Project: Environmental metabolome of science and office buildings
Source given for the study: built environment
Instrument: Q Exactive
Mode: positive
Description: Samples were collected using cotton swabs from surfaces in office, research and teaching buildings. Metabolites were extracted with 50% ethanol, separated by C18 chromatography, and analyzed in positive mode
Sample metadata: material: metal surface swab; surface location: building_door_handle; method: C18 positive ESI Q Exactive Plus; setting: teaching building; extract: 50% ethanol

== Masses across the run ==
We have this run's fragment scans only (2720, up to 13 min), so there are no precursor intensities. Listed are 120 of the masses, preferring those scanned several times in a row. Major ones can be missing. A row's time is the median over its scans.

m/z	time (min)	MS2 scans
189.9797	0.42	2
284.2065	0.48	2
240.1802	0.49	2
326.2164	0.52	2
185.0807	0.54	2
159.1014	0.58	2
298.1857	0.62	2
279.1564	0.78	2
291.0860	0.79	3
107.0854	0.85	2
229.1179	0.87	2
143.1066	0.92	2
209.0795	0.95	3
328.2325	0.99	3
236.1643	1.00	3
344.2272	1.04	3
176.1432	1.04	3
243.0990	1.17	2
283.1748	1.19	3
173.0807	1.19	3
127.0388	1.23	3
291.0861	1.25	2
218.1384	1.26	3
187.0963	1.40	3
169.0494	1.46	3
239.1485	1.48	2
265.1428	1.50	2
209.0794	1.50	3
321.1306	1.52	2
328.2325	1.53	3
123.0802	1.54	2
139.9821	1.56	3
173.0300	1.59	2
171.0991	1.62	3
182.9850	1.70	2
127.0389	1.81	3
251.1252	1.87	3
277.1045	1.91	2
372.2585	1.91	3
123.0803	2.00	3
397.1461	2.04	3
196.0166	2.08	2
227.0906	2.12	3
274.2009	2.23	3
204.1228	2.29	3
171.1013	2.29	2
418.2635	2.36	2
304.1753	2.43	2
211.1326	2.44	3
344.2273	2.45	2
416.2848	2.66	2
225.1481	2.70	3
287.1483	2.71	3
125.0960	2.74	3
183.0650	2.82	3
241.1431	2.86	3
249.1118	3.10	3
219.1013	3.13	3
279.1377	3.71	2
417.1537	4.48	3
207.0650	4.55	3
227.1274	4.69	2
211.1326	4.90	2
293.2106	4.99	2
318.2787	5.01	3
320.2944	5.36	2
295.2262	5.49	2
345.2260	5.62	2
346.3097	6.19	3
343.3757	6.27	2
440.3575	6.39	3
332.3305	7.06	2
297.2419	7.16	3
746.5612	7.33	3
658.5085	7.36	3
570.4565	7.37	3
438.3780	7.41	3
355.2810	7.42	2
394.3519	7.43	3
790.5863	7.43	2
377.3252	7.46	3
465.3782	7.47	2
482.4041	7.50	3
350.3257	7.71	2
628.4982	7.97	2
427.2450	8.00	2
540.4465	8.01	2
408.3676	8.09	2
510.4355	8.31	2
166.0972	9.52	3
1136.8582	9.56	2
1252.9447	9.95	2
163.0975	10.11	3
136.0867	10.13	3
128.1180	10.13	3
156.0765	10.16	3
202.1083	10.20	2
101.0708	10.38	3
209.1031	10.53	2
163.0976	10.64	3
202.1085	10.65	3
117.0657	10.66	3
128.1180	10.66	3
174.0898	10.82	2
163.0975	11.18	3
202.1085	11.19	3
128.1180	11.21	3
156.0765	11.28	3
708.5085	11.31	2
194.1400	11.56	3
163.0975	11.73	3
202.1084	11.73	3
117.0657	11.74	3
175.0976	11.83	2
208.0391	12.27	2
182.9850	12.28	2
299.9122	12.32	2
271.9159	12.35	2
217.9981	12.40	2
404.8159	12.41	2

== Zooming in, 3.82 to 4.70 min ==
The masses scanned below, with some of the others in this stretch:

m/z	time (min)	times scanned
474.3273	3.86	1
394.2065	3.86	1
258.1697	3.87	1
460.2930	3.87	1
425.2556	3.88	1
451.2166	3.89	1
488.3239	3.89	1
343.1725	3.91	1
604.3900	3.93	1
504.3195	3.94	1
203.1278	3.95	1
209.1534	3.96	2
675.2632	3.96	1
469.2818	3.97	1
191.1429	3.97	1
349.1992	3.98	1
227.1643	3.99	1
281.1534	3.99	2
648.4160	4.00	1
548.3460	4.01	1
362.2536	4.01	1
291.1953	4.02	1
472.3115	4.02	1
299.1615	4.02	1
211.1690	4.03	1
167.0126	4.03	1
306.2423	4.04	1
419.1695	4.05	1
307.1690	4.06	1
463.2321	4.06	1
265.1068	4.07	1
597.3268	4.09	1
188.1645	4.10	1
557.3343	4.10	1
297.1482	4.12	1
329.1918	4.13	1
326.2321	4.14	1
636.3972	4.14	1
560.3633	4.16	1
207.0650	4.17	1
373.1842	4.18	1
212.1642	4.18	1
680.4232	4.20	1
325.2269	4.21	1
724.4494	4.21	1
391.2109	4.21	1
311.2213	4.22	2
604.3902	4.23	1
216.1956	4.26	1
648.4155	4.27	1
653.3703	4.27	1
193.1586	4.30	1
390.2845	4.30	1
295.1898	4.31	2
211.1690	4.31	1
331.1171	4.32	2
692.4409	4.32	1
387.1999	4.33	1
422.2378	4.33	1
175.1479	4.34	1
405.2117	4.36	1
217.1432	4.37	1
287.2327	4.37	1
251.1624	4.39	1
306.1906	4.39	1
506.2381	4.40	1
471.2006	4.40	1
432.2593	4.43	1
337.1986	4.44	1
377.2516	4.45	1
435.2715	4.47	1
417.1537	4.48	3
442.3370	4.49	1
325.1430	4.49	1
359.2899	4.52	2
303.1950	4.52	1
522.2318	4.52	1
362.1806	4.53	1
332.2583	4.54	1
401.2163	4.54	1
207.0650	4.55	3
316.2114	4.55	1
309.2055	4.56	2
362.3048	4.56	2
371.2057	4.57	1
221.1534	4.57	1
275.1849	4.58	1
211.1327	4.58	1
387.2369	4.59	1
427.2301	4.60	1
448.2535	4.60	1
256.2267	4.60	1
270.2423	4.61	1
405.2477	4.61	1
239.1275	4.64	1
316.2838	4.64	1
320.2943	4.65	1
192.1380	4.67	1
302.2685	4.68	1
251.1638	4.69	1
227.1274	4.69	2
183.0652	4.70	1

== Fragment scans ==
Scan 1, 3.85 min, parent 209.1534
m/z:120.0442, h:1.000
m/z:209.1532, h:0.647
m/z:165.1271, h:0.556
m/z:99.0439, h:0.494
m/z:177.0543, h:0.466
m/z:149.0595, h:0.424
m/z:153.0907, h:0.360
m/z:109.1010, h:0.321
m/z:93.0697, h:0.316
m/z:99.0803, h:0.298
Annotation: Ion C13H21O2+, likely [M+H]+ of C13H20O2; structure open. (p = 0.80).
Peaks: 209.1532: C13H21O2+ precursor | 165.1271: C11H17O+ (C2H4O lost) | 153.0907: C9H13O2+ (C4H8 lost) | 109.1010: C8H13+ | 99.0803: C6H11O+ | 99.0439: C5H7O2+ | 93.0697: C7H9+

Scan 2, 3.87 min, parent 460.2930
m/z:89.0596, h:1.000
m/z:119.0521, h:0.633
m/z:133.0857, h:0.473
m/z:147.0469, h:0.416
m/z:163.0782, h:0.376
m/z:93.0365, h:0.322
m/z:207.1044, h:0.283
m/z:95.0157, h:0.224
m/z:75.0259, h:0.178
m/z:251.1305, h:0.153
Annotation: Fragments with one fitting formula: 133.0857 C6H13O3+, 89.0596 C4H9O2+.

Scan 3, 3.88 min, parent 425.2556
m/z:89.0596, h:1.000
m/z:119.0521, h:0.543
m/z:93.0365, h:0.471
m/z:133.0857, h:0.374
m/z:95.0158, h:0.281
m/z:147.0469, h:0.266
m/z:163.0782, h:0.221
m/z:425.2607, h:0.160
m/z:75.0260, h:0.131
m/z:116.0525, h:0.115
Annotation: Candidate ion formulas, none certain: C20H41O7S+ 0.75. Top candidate: [M+H]+ of C20H40O7S. Assuming C20H41O7S+: assigned product ions: 163.0782 C7H15O2S+, 147.0469 C6H11O2S+, 133.0857 C6H13O3+, 119.0521 C5H11OS+, 95.0158 C2H7O2S+, 93.0365 C3H9OS+, 89.0596 C4H9O2+, 75.0260 C3H7S+.

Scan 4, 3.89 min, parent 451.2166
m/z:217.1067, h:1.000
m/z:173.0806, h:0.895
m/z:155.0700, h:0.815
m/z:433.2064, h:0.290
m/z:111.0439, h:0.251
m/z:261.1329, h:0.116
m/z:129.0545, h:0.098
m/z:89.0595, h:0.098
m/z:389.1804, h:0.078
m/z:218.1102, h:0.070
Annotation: Ion C20H35O11+, likely [M+H]+ of C20H34O11; structure open. (p = 1.00). Likely class: Carboxylic acids and derivatives.
Possible structures for C20H34O11 [M+H]+ (probability): 8% O=C(O)CCCCC(=O)OCCOCCOC(=O)CCCCC(=O)OCCOCCO (in silico) | 6% O=C(CCCCC(=O)OCCOCCOC(=O)CCCCC(=O)OCCO)OCCO (in silico) | 86% not listed
Peaks: 433.2064: C20H33O10+ (H2O lost) | 389.1804: C18H29O9+ (C2H6O2 lost) | 261.1329: C12H21O6+ | 217.1067: C10H17O5+ | 173.0806: C8H13O4+ | 155.0700: C8H11O3+ | 129.0545: C6H9O3+ | 111.0439: C6H7O2+ | 89.0595: C4H9O2+

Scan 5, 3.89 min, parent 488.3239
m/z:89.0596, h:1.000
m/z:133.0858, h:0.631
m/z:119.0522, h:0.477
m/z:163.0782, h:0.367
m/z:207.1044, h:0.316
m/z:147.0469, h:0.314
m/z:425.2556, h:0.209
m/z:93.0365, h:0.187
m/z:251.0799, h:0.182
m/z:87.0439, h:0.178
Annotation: Fragments with one fitting formula: 133.0858 C6H13O3+, 89.0596 C4H9O2+, 87.0439 C4H7O2+.

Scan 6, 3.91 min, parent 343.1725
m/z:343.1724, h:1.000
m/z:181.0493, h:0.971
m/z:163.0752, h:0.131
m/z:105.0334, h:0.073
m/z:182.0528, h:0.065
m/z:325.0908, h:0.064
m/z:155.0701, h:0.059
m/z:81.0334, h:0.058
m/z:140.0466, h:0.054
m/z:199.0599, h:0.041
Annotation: Ion formula probably C15H28NaO7+. Another ion of the same compound would help confirm this. (p = 0.59).
Peaks: 343.1724: C15H28NaO7+ precursor | 181.0493: C9H9O4+ | 163.0752: C10H11O2+ | 155.0701: C8H11O3+ | 105.0334: C7H5O+ | 81.0334: C5H5O+

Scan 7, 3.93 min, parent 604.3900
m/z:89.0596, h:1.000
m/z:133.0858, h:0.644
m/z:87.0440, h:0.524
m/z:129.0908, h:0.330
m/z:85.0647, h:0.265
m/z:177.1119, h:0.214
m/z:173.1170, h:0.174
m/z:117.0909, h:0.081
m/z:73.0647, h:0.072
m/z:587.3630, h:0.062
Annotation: Tentatively C=CCOCCOCCOCCOCCOCCOCCOCCOCCOCCOCCOCCOCCO (C27H54O13, [M+NH4]+). (p = 0.56). Likely class: Organooxygen compounds.
Possible structures for C27H54O13 [M+NH4]+ (probability): 56% C=CCOCCOCCOCCOCCOCCOCCOCCOCCOCCOCCOCCOCCO | 44% not listed
Peaks: 587.3630: C27H55O13+ (NH3 lost) | 177.1119: C8H17O4+ | 173.1170: C9H17O3+ | 133.0858: C6H13O3+ | 129.0908: C7H13O2+ | 117.0909: C6H13O2+ | 89.0596: C4H9O2+ | 87.0440: C4H7O2+ | 85.0647: C5H9O+ | 73.0647: C4H9O+

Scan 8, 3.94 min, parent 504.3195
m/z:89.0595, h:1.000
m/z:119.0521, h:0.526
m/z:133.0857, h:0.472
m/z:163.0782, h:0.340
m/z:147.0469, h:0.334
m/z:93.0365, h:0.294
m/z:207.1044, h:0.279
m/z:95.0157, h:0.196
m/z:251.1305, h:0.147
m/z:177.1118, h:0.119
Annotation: Fragments with one fitting formula: 133.0857 C6H13O3+, 89.0595 C4H9O2+.

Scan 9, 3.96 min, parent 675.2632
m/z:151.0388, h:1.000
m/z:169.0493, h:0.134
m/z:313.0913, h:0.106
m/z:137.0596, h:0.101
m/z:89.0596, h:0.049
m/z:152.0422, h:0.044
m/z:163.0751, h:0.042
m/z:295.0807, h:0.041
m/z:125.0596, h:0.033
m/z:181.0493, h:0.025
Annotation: Tentatively COc1cc(CC(CO)C(CO)Cc2ccc(OC3OC(COC(=O)c4ccc(O)c(OC)c4)C(O)C(O)C3O)c(OC)c2)ccc1O or a related isomer (C34H42O14, [M+H]+). (p = 0.52). Likely class: Lignan glycosides.
Possible structures for C34H42O14 [M+H]+ (probability): 41% COc1cc(CC(CO)C(CO)Cc2ccc(OC3OC(COC(=O)c4ccc(O)c(OC)c4)C(O)C(O)C3O)c(OC)c2)ccc1O | 59% not listed
Peaks: 313.0913: C14H17O8+ | 295.0807: C14H15O7+ | 169.0493: C8H9O4+ | 163.0751: C10H11O2+ | 151.0388: C8H7O3+ | 137.0596: C8H9O2+ | 89.0596: C4H9O2+

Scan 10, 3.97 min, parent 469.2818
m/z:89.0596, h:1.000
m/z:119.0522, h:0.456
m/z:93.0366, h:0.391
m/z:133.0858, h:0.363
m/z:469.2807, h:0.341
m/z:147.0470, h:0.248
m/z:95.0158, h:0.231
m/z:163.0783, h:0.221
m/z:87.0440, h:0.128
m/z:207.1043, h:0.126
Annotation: Fragments with one fitting formula: 133.0858 C6H13O3+, 89.0596 C4H9O2+, 87.0440 C4H7O2+. Candidate ion formulas, none certain: C22H45O8S+ 0.16.

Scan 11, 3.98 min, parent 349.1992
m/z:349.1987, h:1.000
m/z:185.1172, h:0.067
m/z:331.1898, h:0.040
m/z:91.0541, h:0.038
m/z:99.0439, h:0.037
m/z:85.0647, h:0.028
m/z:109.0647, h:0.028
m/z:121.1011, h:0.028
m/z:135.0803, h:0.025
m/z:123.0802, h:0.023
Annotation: Composition C20H29O5+; not identified further. This scan alone may not settle the call. (p = 0.96).
Peaks: 349.1987: C20H29O5+ precursor | 331.1898: C20H27O4+ (H2O lost) | 185.1172: C10H17O3+ | 135.0803: C9H11O+ | 123.0802: C8H11O+ | 121.1011: C9H13+ | 109.0647: C7H9O+ | 99.0439: C5H7O2+ | 91.0541: C7H7+ | 85.0647: C5H9O+

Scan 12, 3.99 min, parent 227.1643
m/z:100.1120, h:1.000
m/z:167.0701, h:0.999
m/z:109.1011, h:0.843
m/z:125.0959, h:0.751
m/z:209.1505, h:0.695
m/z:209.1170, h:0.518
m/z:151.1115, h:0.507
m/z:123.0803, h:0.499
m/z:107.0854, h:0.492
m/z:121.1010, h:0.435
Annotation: Ion C13H23O3+, likely [M+H]+ of C13H22O3; structure open. (p = 0.79).
Peaks: 151.1115: C10H15O+ (C3H8O2 lost) | 125.0959: C8H13O+ | 123.0803: C8H11O+ | 121.1010: C9H13+ | 109.1011: C8H13+ | 107.0854: C8H11+

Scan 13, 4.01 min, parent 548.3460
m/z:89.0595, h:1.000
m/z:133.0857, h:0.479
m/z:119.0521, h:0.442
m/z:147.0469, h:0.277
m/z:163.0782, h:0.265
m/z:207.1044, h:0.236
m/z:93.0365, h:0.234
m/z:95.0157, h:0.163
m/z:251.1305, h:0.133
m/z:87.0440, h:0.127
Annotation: Fragments with one fitting formula: 133.0857 C6H13O3+, 89.0595 C4H9O2+, 87.0440 C4H7O2+.

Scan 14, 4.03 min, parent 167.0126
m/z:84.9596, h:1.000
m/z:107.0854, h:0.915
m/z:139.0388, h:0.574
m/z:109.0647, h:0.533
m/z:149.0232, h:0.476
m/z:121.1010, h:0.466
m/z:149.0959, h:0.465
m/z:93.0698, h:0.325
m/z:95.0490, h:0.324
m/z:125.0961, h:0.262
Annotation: Reads as inorganic or metal-containing ion. This scan alone may not settle the call. (p = 0.78)

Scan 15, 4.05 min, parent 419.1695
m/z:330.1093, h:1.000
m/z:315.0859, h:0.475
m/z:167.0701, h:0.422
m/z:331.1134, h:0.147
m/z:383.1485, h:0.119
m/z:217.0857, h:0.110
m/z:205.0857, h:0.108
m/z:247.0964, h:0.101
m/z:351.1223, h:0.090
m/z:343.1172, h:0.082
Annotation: Likely syringaresinol, COc1cc(C2OCC3C(c4cc(OC)c(O)c(OC)c4)OCC23)cc(OC)c1O or a close isomer (C22H26O8, [M+H]+). (p = 0.80).
Possible structures for C22H26O8 [M+H]+ (probability): 34% syringaresinol, COc1cc(C2OCC3C(c4cc(OC)c(O)c(OC)c4)OCC23)cc(OC)c1O | 66% not listed
Peaks: 383.1485: C22H23O6+ (2 H2O lost) | 351.1223: C21H19O5+ | 343.1172: C19H19O6+ (C3H8O2 lost) | 330.1093: C18H18O6+• | 315.0859: C17H15O6+ | 247.0964: C14H15O4+ | 217.0857: C13H13O3+ | 205.0857: C12H13O3+ | 167.0701: C9H11O3+

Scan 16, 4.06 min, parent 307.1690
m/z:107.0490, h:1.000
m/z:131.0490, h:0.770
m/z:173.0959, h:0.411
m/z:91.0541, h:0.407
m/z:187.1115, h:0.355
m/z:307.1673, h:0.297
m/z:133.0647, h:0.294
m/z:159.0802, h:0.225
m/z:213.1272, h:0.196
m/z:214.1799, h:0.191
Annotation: Composition C21H23O2+; not identified further. This scan alone may not settle the call. (p = 0.94).
Peaks: 307.1673: C21H23O2+ precursor | 213.1272: C15H17O+ (C6H6O lost) | 187.1115: C13H15O+ | 173.0959: C12H13O+ | 159.0802: C11H11O+ | 133.0647: C9H9O+ | 131.0490: C9H7O+ | 107.0490: C7H7O+ | 91.0541: C7H7+

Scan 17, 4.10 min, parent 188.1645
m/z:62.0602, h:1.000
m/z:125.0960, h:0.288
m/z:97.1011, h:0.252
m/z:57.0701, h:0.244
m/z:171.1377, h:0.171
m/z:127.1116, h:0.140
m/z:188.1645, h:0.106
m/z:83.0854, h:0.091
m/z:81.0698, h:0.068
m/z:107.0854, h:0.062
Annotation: Ion C10H22NO2+, likely [M+H]+ of C10H21NO2; structure open. (p = 0.96).
Possible structures for C10H21NO2 [M+H]+ (probability): 49% NAE 8:0, CCCCCCCC(=O)NCCO | 51% not listed
Peaks: 188.1645: C10H22NO2+ precursor | 171.1377: C10H19O2+ (NH3 lost) | 127.1116: C8H15O+ (C2H7NO lost) | 125.0960: C8H13O+ | 107.0854: C8H11+ | 97.1011: C7H13+ (C3H9NO2 lost) | 83.0854: C6H11+ | 81.0698: C6H9+ | 62.0602: C2H8NO+ | 57.0701: C4H9+

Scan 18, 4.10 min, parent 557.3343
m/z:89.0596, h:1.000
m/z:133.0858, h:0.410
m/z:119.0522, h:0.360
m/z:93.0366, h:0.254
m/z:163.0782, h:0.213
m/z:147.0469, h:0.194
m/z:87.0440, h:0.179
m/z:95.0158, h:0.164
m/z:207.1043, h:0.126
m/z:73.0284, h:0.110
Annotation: Fragments with one fitting formula: 133.0858 C6H13O3+, 89.0596 C4H9O2+, 87.0440 C4H7O2+, 73.0284 C3H5O2+. Candidate ion formulas, none certain: C26H53O10S+ 0.16.

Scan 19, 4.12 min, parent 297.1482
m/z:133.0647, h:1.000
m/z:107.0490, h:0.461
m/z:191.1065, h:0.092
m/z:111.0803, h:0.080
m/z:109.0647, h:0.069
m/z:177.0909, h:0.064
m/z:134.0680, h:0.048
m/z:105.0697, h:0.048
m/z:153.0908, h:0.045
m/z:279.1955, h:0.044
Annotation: Composition C19H21O3+; not identified further. (p = 1.00).
Peaks: 191.1065: C12H15O2+ | 177.0909: C11H13O2+ | 153.0908: C9H13O2+ | 133.0647: C9H9O+ | 111.0803: C7H11O+ | 109.0647: C7H9O+ | 107.0490: C7H7O+ | 105.0697: C8H9+

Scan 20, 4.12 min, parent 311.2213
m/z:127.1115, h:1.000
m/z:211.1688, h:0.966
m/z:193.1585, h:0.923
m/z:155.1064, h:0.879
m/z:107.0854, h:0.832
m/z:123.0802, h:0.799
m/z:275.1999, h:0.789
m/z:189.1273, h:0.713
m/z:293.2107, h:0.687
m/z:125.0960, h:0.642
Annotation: Composition C18H31O4+; not identified further. (p = 1.00).
Peaks: 293.2107: C18H29O3+ (H2O lost) | 275.1999: C18H27O2+ (2 H2O lost) | 211.1688: C13H23O2+ | 193.1585: C13H21O+ | 155.1064: C9H15O2+ | 127.1115: C8H15O+ | 125.0960: C8H13O+ | 123.0802: C8H11O+ | 107.0854: C8H11+

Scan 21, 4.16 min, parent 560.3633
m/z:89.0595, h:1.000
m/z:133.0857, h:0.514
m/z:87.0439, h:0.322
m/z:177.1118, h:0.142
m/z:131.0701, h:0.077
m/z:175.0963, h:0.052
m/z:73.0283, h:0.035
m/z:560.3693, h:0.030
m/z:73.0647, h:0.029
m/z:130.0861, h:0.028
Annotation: Ion C25H54NO12+, likely [M+NH4]+ of C25H50O12; structure open. (p = 0.98). Likely class: Organooxygen compounds.
Possible structures for C25H50O12 [M+NH4]+ (probability): 44% C=CCOCCOCCOCCOCCOCCOCCOCCOCCOCCOCCOCCO | 5% CC(C)(C)OC(=O)CCOCCOCCOCCOCCOCCOCCOCCOCCOCCO | 3% C=C(C)OCCOCCOCCOCCOCCOCCOCCOCCOCCOCCOCCO (in silico) | 48% not listed
Peaks: 560.3693: C25H54NO12+ precursor | 177.1118: C8H17O4+ | 175.0963: C8H15O4+ | 133.0857: C6H13O3+ | 131.0701: C6H11O3+ | 89.0595: C4H9O2+ | 87.0439: C4H7O2+

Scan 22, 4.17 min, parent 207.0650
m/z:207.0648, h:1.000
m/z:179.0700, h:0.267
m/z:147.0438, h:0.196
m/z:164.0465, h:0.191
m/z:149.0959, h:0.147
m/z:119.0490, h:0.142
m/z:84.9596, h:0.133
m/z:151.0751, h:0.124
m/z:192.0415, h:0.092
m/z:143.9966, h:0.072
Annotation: Ion C11H11O4+, likely [M+H]+ of C11H10O4; structure open. (p = 0.95).
Peaks: 207.0648: C11H11O4+ precursor | 192.0415: C10H8O4+• | 179.0700: C10H11O3+ (CO lost) | 164.0465: C9H8O3+• | 151.0751: C9H11O2+ (C2O2 lost) | 147.0438: C9H7O2+ (C2H4O2 lost) | 119.0490: C8H7O+ (C3H4O3 lost)

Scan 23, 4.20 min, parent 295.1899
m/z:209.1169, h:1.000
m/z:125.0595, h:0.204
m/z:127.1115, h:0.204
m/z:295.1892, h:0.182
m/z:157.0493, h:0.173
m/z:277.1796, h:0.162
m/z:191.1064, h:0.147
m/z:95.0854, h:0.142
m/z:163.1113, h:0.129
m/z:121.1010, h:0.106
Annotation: Composition C17H27O4+; not identified further. (p = 1.00).
Peaks: 295.1892: C17H27O4+ precursor | 277.1796: C17H25O3+ (H2O lost) | 209.1169: C12H17O3+ (C5H10O lost) | 191.1064: C12H15O2+ | 163.1113: C11H15O+ | 157.0493: C7H9O4+ | 127.1115: C8H15O+ | 125.0595: C7H9O2+ | 121.1010: C9H13+ | 95.0854: C7H11+

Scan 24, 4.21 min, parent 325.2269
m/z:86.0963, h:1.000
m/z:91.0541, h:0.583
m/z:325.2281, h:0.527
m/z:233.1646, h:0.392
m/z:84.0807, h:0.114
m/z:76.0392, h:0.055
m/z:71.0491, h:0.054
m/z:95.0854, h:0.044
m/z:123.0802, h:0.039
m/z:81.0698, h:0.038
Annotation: C21H29N2O, [M]+: Denatonium or an isomer (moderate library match). CC[N+](CC)(CC(=O)Nc1c(C)cccc1C)Cc1ccccc1. Belongs to Organic acids and derivatives > Carboxylic acids and derivatives.
Peaks: 325.2281: C21H29N2O+ precursor | 233.1646: C14H21N2O+ (C7H8 lost) | 91.0541: C7H7+ | 86.0963: C5H12N+ | 84.0807: C5H10N+

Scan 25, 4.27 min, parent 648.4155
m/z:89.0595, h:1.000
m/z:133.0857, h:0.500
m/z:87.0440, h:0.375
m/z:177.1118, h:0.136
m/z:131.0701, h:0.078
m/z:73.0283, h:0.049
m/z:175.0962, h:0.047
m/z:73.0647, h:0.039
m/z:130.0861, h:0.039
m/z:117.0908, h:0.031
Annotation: Ion C29H62NO14+, likely [M+NH4]+ of C29H58O14; structure open. (p = 0.94).
Possible structures for C29H58O14 [M+NH4]+ (probability): 24% COC(=O)CCOCCOCCOCCOCCOCCOCCOCCOCCOCCOCCOCCOC(C)C | 20% C=CCOCCOCCOCCOCCOCCOCCOCCOCCOCCOCCOCCOCCOCCO | 7% CC(C)(C)OC(=O)CCOCCOCCOCCOCCOCCOCCOCCOCCOCCOCCOCCO | 49% not listed
Peaks: 177.1118: C8H17O4+ | 175.0962: C8H15O4+ | 133.0857: C6H13O3+ | 131.0701: C6H11O3+ | 89.0595: C4H9O2+ | 87.0440: C4H7O2+ | 73.0283: C3H5O2+

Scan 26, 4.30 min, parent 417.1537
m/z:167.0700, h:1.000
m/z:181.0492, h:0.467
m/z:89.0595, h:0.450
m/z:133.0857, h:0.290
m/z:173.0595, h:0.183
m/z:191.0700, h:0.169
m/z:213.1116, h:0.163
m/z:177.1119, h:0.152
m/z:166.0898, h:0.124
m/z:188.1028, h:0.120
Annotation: Ion C22H25O8+, likely [M+H]+ of C22H24O8; structure open. (p = 0.96).
Peaks: 213.1116: C11H17O4+ | 191.0700: C11H11O3+ | 181.0492: C9H9O4+ | 177.1119: C8H17O4+ | 173.0595: C11H9O2+ | 167.0700: C9H11O3+ | 133.0857: C6H13O3+ | 89.0595: C4H9O2+

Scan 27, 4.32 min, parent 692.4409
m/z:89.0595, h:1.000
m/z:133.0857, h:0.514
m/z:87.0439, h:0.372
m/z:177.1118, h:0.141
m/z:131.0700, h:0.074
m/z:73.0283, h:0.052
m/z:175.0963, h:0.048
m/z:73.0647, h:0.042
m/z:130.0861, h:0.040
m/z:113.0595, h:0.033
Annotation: Ion C31H66NO15+, likely [M+NH4]+ of C31H62O15; structure open. (p = 0.98).
Possible structures for C31H62O15 [M+NH4]+ (probability): 26% C=CCOCCOCCOCCOCCOCCOCCOCCOCCOCCOCCOCCOCCOCCOCCO | 20% CC(C)(C)OC(=O)CCOCCOCCOCCOCCOCCOCCOCCOCCOCCOCCOCCOCCO | 5% COC(=O)CCOCCOCCOCCOCCOCCOCCOCCOCCOCCOCCOCCOCCOC(C)C | 49% not listed
Peaks: 177.1118: C8H17O4+ | 175.0963: C8H15O4+ | 133.0857: C6H13O3+ | 131.0700: C6H11O3+ | 89.0595: C4H9O2+ | 87.0439: C4H7O2+ | 73.0647: C4H9O+ | 73.0283: C3H5O2+

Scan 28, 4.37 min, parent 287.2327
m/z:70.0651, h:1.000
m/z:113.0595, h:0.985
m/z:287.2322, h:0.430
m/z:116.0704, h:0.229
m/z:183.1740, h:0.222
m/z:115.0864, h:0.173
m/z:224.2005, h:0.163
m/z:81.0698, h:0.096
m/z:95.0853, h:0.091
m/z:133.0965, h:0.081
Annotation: Ion C15H31N2O3+, likely [M+H]+ of C15H30N2O3; structure open. (p = 0.86). Likely class: Carboxylic acids and derivatives.
Peaks: 287.2322: C15H31N2O3+ precursor | 224.2005: C14H26NO+ (CH5NO2 lost) | 183.1740: C12H23O+ | 133.0965: C5H13N2O2+ | 116.0704: C5H10NO2+ | 115.0864: C5H11N2O+ | 113.0595: C6H9O2+ | 95.0853: C7H11+ | 81.0698: C6H9+ | 70.0651: C4H8N+

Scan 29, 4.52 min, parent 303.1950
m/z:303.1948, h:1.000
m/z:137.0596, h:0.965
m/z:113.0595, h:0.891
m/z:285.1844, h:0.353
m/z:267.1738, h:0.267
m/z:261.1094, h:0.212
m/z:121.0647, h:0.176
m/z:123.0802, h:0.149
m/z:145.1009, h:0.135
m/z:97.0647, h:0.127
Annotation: Composition C19H27O3+; not identified further. (p = 1.00).
Peaks: 303.1948: C19H27O3+ precursor | 285.1844: C19H25O2+ (H2O lost) | 267.1738: C19H23O+ (2 H2O lost) | 145.1009: C11H13+ | 137.0596: C8H9O2+ | 123.0802: C8H11O+ | 121.0647: C8H9O+ | 113.0595: C6H9O2+ | 97.0647: C6H9O+

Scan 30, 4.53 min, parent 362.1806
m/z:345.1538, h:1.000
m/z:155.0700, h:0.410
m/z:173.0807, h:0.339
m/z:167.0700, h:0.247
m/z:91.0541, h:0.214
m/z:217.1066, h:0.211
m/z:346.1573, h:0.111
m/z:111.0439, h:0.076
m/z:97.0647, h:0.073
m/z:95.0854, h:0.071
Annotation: Composition C16H28NO8+; not identified further. (p = 0.99).
Peaks: 345.1538: C16H25O8+ (NH3 lost) | 217.1066: C10H17O5+ | 173.0807: C8H13O4+ | 167.0700: C9H11O3+ | 155.0700: C8H11O3+ | 111.0439: C6H7O2+ | 97.0647: C6H9O+ | 95.0854: C7H11+ | 91.0541: C7H7+

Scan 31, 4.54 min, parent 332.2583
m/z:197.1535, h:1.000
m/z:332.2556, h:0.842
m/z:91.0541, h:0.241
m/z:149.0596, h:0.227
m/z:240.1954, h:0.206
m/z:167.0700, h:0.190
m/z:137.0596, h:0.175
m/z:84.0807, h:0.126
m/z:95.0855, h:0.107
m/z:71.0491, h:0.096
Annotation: Candidate ion formulas, none certain: C21H34NO2+ 0.60. Top candidate: [M+H]+ of C21H33NO2. Assuming C21H34NO2+: fragments: 240.1954 C14H26NO2+, 197.1535 C12H21O2+, 149.0596 C9H9O2+, 137.0596 C8H9O2+, 95.0855 C7H11+, 91.0541 C7H7+, 84.0807 C5H10N+, 71.0491 C4H7O+.

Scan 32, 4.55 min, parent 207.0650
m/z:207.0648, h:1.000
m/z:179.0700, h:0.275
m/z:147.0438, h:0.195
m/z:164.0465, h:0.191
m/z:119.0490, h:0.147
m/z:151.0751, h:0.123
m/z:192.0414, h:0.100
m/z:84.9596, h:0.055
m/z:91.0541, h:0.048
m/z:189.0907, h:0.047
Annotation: Ion C11H11O4+, likely [M+H]+ of C11H10O4; structure open. (p = 0.97).
Peaks: 207.0648: C11H11O4+ precursor | 192.0414: C10H8O4+• | 179.0700: C10H11O3+ (CO lost) | 164.0465: C9H8O3+• | 151.0751: C9H11O2+ (C2O2 lost) | 147.0438: C9H7O2+ (C2H4O2 lost) | 119.0490: C8H7O+ (C3H4O3 lost) | 91.0541: C7H7+

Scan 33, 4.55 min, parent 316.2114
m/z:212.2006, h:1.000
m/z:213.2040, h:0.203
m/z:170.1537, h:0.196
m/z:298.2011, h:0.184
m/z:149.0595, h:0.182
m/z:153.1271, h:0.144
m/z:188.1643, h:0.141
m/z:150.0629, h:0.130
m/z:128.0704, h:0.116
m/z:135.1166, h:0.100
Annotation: Ion C16H30NO5+, likely [M+H]+ of C16H29NO5; structure open. (p = 0.75).
Peaks: 298.2011: C16H28NO4+ (H2O lost) | 212.2006: C13H26NO+ | 188.1643: C10H22NO2+ | 170.1537: C10H20NO+ | 153.1271: C10H17O+ | 149.0595: C9H9O2+ | 135.1166: C10H15+ | 128.0704: C6H10NO2+

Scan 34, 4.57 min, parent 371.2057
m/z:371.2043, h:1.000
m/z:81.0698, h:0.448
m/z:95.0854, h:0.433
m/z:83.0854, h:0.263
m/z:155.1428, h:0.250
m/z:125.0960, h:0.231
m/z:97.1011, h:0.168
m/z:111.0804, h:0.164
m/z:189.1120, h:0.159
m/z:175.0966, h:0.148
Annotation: Formula only (level 4): ion C19H31O7+; adduct uncertain.
Peaks: 371.2043: C19H31O7+ precursor | 189.1120: C9H17O4+ | 175.0966: C8H15O4+ | 155.1428: C10H19O+ | 125.0960: C8H13O+ | 111.0804: C7H11O+ | 97.1011: C7H13+ | 95.0854: C7H11+ | 83.0854: C6H11+ | 81.0698: C6H9+

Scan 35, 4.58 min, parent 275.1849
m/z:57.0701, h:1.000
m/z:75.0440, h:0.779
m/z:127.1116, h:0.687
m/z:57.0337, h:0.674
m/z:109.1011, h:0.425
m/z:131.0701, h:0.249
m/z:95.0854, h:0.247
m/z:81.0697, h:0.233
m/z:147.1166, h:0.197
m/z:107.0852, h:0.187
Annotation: Composition C14H27O5+; not identified further. (p = 1.00). Likely class: Glycerolipids.
Peaks: 147.1166: C11H15+ | 131.0701: C6H11O3+ | 127.1116: C8H15O+ | 109.1011: C8H13+ | 107.0852: C8H11+ | 95.0854: C7H11+ | 81.0697: C6H9+ | 75.0440: C3H7O2+ | 57.0701: C4H9+ | 57.0337: C3H5O+

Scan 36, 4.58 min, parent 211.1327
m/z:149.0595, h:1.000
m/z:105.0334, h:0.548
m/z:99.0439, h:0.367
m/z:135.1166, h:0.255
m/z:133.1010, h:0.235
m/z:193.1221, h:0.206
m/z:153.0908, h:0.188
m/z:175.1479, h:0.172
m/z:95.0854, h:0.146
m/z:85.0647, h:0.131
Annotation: Composition C12H19O3+; not identified further. (p = 1.00).
Peaks: 193.1221: C12H17O2+ (H2O lost) | 153.0908: C9H13O2+ (C3H6O lost) | 149.0595: C9H9O2+ | 135.1166: C10H15+ (C2H4O3 lost) | 133.1010: C10H13+ (C2H6O3 lost) | 105.0334: C7H5O+ | 99.0439: C5H7O2+ | 95.0854: C7H11+ | 85.0647: C5H9O+

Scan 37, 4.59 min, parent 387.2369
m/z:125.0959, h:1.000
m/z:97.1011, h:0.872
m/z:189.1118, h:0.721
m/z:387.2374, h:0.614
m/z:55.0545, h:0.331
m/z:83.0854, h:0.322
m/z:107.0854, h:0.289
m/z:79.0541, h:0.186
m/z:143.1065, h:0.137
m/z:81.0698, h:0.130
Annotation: Composition C20H35O7+; not identified further. (p = 1.00).
Peaks: 387.2374: C20H35O7+ precursor | 189.1118: C9H17O4+ | 143.1065: C8H15O2+ | 125.0959: C8H13O+ | 107.0854: C8H11+ | 97.1011: C7H13+ | 83.0854: C6H11+ | 81.0698: C6H9+ | 79.0541: C6H7+ | 55.0545: C4H7+

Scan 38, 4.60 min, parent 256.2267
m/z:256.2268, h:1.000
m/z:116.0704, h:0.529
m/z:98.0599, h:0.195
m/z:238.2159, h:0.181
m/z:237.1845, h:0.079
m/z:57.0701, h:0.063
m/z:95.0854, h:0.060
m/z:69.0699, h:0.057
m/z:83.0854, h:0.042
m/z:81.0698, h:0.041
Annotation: Composition C15H30NO2+; not identified further. (p = 0.92).
Peaks: 256.2268: C15H30NO2+ precursor | 238.2159: C15H28NO+ (H2O lost) | 116.0704: C5H10NO2+ | 98.0599: C5H8NO+ | 95.0854: C7H11+ | 83.0854: C6H11+ | 81.0698: C6H9+ | 69.0699: C5H9+ | 57.0701: C4H9+

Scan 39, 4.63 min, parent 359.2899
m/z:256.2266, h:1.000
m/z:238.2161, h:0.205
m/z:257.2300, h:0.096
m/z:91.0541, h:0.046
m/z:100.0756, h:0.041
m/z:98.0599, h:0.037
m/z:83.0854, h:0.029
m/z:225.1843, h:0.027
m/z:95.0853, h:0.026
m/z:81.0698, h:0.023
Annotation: Formula only (level 4): C19H38N2O4, [M+H]+.
Peaks: 256.2266: C15H30NO2+ | 238.2161: C15H28NO+ | 100.0756: C5H10NO+ | 91.0541: C7H7+

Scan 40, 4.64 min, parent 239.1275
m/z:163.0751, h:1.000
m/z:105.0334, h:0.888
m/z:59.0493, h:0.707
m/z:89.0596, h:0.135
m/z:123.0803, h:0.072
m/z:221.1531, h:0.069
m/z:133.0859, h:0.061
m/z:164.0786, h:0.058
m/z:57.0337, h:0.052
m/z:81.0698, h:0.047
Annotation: Composition C13H19O4+; not identified further. (p = 1.00). Likely class: Benzene and substituted derivatives.
Peaks: 163.0751: C10H11O2+ (C3H8O2 lost) | 133.0859: C6H13O3+ | 123.0803: C8H11O+ | 105.0334: C7H5O+ | 89.0596: C4H9O2+ | 81.0698: C6H9+ | 59.0493: C3H7O+ | 57.0337: C3H5O+

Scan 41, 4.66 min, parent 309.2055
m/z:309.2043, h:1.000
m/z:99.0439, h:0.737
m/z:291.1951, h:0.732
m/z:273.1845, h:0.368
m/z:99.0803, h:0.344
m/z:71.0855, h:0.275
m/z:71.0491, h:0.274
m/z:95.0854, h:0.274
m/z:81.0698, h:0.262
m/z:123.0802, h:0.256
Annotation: Composition C18H29O4+; not identified further. (p = 1.00).
Peaks: 309.2043: C18H29O4+ precursor | 291.1951: C18H27O3+ (H2O lost) | 273.1845: C18H25O2+ (2 H2O lost) | 123.0802: C8H11O+ | 99.0803: C6H11O+ | 99.0439: C5H7O2+ | 95.0854: C7H11+ | 81.0698: C6H9+ | 71.0855: C5H11+ | 71.0491: C4H7O+

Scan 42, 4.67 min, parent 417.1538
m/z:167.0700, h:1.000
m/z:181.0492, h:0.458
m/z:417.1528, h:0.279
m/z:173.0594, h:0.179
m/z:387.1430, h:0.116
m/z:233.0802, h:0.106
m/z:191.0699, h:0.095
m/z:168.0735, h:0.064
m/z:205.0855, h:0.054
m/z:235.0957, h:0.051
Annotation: Composition C22H25O8+; not identified further. (p = 0.99).
Possible structures for C22H26O9 [M+H-H2O]+ (probability): 21% Ciwujiatone, COc1cc(C(=O)C2COC(c3cc(OC)c(O)c(OC)c3)C2CO)cc(OC)c1O | 79% not listed
Peaks: 417.1528: C22H25O8+ precursor | 387.1430: C21H23O7+ (CH2O lost) | 235.0957: C13H15O4+ | 233.0802: C13H13O4+ | 205.0855: C12H13O3+ | 191.0699: C11H11O3+ | 181.0492: C9H9O4+ | 173.0594: C11H9O2+ | 167.0700: C9H11O3+

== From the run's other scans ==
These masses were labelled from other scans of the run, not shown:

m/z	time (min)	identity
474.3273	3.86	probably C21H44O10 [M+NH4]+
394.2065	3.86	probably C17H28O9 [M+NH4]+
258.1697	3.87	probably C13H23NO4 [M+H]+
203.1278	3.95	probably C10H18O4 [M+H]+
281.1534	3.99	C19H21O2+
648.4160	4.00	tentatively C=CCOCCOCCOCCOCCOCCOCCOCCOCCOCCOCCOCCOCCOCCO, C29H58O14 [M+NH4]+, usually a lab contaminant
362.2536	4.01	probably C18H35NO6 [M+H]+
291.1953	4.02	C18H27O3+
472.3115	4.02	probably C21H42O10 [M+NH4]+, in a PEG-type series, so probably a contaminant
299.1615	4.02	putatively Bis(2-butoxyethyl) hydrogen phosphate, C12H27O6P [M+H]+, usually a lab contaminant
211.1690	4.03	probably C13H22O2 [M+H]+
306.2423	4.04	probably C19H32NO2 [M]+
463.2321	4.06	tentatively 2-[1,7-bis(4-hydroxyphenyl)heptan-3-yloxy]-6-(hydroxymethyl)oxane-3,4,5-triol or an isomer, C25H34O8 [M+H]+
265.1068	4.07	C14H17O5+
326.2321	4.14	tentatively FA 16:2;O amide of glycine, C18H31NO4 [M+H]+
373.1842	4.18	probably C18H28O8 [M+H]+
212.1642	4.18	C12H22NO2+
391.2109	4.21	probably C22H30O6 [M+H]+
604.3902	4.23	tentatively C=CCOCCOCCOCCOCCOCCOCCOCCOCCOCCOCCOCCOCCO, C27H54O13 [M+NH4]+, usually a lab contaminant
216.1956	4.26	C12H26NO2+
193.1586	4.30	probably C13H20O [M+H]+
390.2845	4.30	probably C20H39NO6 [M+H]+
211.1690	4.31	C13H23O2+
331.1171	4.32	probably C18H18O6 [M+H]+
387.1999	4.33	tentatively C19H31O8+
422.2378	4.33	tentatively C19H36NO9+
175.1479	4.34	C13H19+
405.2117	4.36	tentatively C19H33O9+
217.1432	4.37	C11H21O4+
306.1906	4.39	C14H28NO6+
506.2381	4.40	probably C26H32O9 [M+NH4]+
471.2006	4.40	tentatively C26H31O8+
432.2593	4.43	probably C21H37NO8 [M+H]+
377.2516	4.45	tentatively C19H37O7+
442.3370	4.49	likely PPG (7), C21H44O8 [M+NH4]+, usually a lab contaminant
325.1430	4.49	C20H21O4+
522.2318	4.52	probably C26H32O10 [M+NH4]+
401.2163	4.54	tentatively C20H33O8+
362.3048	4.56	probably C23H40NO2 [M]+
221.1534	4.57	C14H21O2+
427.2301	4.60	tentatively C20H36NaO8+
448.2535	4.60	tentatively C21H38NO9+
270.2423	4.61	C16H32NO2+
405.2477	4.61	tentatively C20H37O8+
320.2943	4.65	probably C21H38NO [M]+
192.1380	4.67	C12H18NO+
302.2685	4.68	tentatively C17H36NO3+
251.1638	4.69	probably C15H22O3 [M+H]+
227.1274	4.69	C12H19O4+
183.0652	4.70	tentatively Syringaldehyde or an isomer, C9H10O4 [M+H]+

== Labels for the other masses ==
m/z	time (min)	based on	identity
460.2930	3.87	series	probably an ethoxylated polymer, one of a series with steps of C2H4O
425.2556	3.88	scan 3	unassigned
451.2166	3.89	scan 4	probably C20H34O11 [M+H]+
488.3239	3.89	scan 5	unassigned
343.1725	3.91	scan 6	tentatively C15H28NaO7+
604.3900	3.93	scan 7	tentatively C=CCOCCOCCOCCOCCOCCOCCOCCOCCOCCOCCOCCOCCO, C27H54O13 [M+NH4]+, usually a lab contaminant
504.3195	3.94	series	probably an ethoxylated polymer, one of a series with steps of C2H4O
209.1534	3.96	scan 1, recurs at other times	probably C13H20O2 [M+H]+ (perhaps background, or a peak's tail)
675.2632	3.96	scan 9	tentatively COc1cc(CC(CO)C(CO)Cc2ccc(OC3OC(COC(=O)c4ccc(O)c(OC)c4)C(O)C(O)C3O)c(OC)c2)ccc1O or an isomer, C34H42O14 [M+H]+
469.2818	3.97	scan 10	unassigned
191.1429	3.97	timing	probably [M+H-2H2O]+ of the molecule that gives 227.1643 (C13H22O3)
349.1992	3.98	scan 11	probably C20H29O5+
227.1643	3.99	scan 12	probably C13H22O3 [M+H]+
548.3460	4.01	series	probably an ethoxylated polymer, one of a series with steps of C2H4O
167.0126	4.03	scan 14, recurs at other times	probably an inorganic or metal-containing ion (perhaps background, or a peak's tail)
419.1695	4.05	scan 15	likely syringaresinol or an isomer, C22H26O8 [M+H]+
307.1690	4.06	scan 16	probably C21H23O2+
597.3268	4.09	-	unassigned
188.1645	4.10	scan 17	probably C10H21NO2 [M+H]+
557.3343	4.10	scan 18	unassigned
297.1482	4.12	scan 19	C19H21O3+
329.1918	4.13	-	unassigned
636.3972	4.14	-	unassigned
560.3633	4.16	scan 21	probably C25H50O12 [M+NH4]+, in a PEG-type series, so probably a contaminant
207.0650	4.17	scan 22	probably C11H10O4 [M+H]+
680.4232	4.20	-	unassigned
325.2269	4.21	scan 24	tentatively Denatonium or an isomer, C21H29N2O [M]+, usually a lab contaminant
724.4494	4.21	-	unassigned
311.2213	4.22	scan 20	C18H31O4+
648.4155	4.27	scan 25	probably C29H58O14 [M+NH4]+, in a PEG-type series, so probably a contaminant
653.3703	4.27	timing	probably [M+Na]+ of the molecule that gives 648.4155 (C29H58O14), in a PEG-type series, so probably a contaminant
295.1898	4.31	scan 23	C17H27O4+
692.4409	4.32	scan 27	probably C31H62O15 [M+NH4]+, in a PEG-type series, so probably a contaminant
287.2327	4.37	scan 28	probably C15H30N2O3 [M+H]+
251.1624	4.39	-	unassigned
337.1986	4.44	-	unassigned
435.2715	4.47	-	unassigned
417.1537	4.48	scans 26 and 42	probably C22H24O8 [M+H]+
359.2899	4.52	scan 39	probably C19H38N2O4 [M+H]+
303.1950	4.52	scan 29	C19H27O3+
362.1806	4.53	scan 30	C16H28NO8+
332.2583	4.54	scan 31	unassigned
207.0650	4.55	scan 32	probably C11H10O4 [M+H]+
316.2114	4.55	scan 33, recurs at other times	probably C16H29NO5 [M+H]+ (perhaps background, or a peak's tail)
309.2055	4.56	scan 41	C18H29O4+
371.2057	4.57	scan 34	C19H31O7+
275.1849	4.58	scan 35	C14H27O5+
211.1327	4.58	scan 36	C12H19O3+
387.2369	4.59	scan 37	C20H35O7+
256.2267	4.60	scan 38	C15H30NO2+
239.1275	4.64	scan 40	C13H19O4+
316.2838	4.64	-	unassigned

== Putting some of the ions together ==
- At 3.99 min, 2 masses probably come from one molecule, C13H22O3: 227.1643 [M+H]+ and 191.1429 [M+H-2H2O]+.
- At 4.27 min, 2 masses probably come from one molecule, C29H58O14, in a PEG-type series, so probably a contaminant: 648.4155 [M+NH4]+ and 653.3703 [M+Na]+.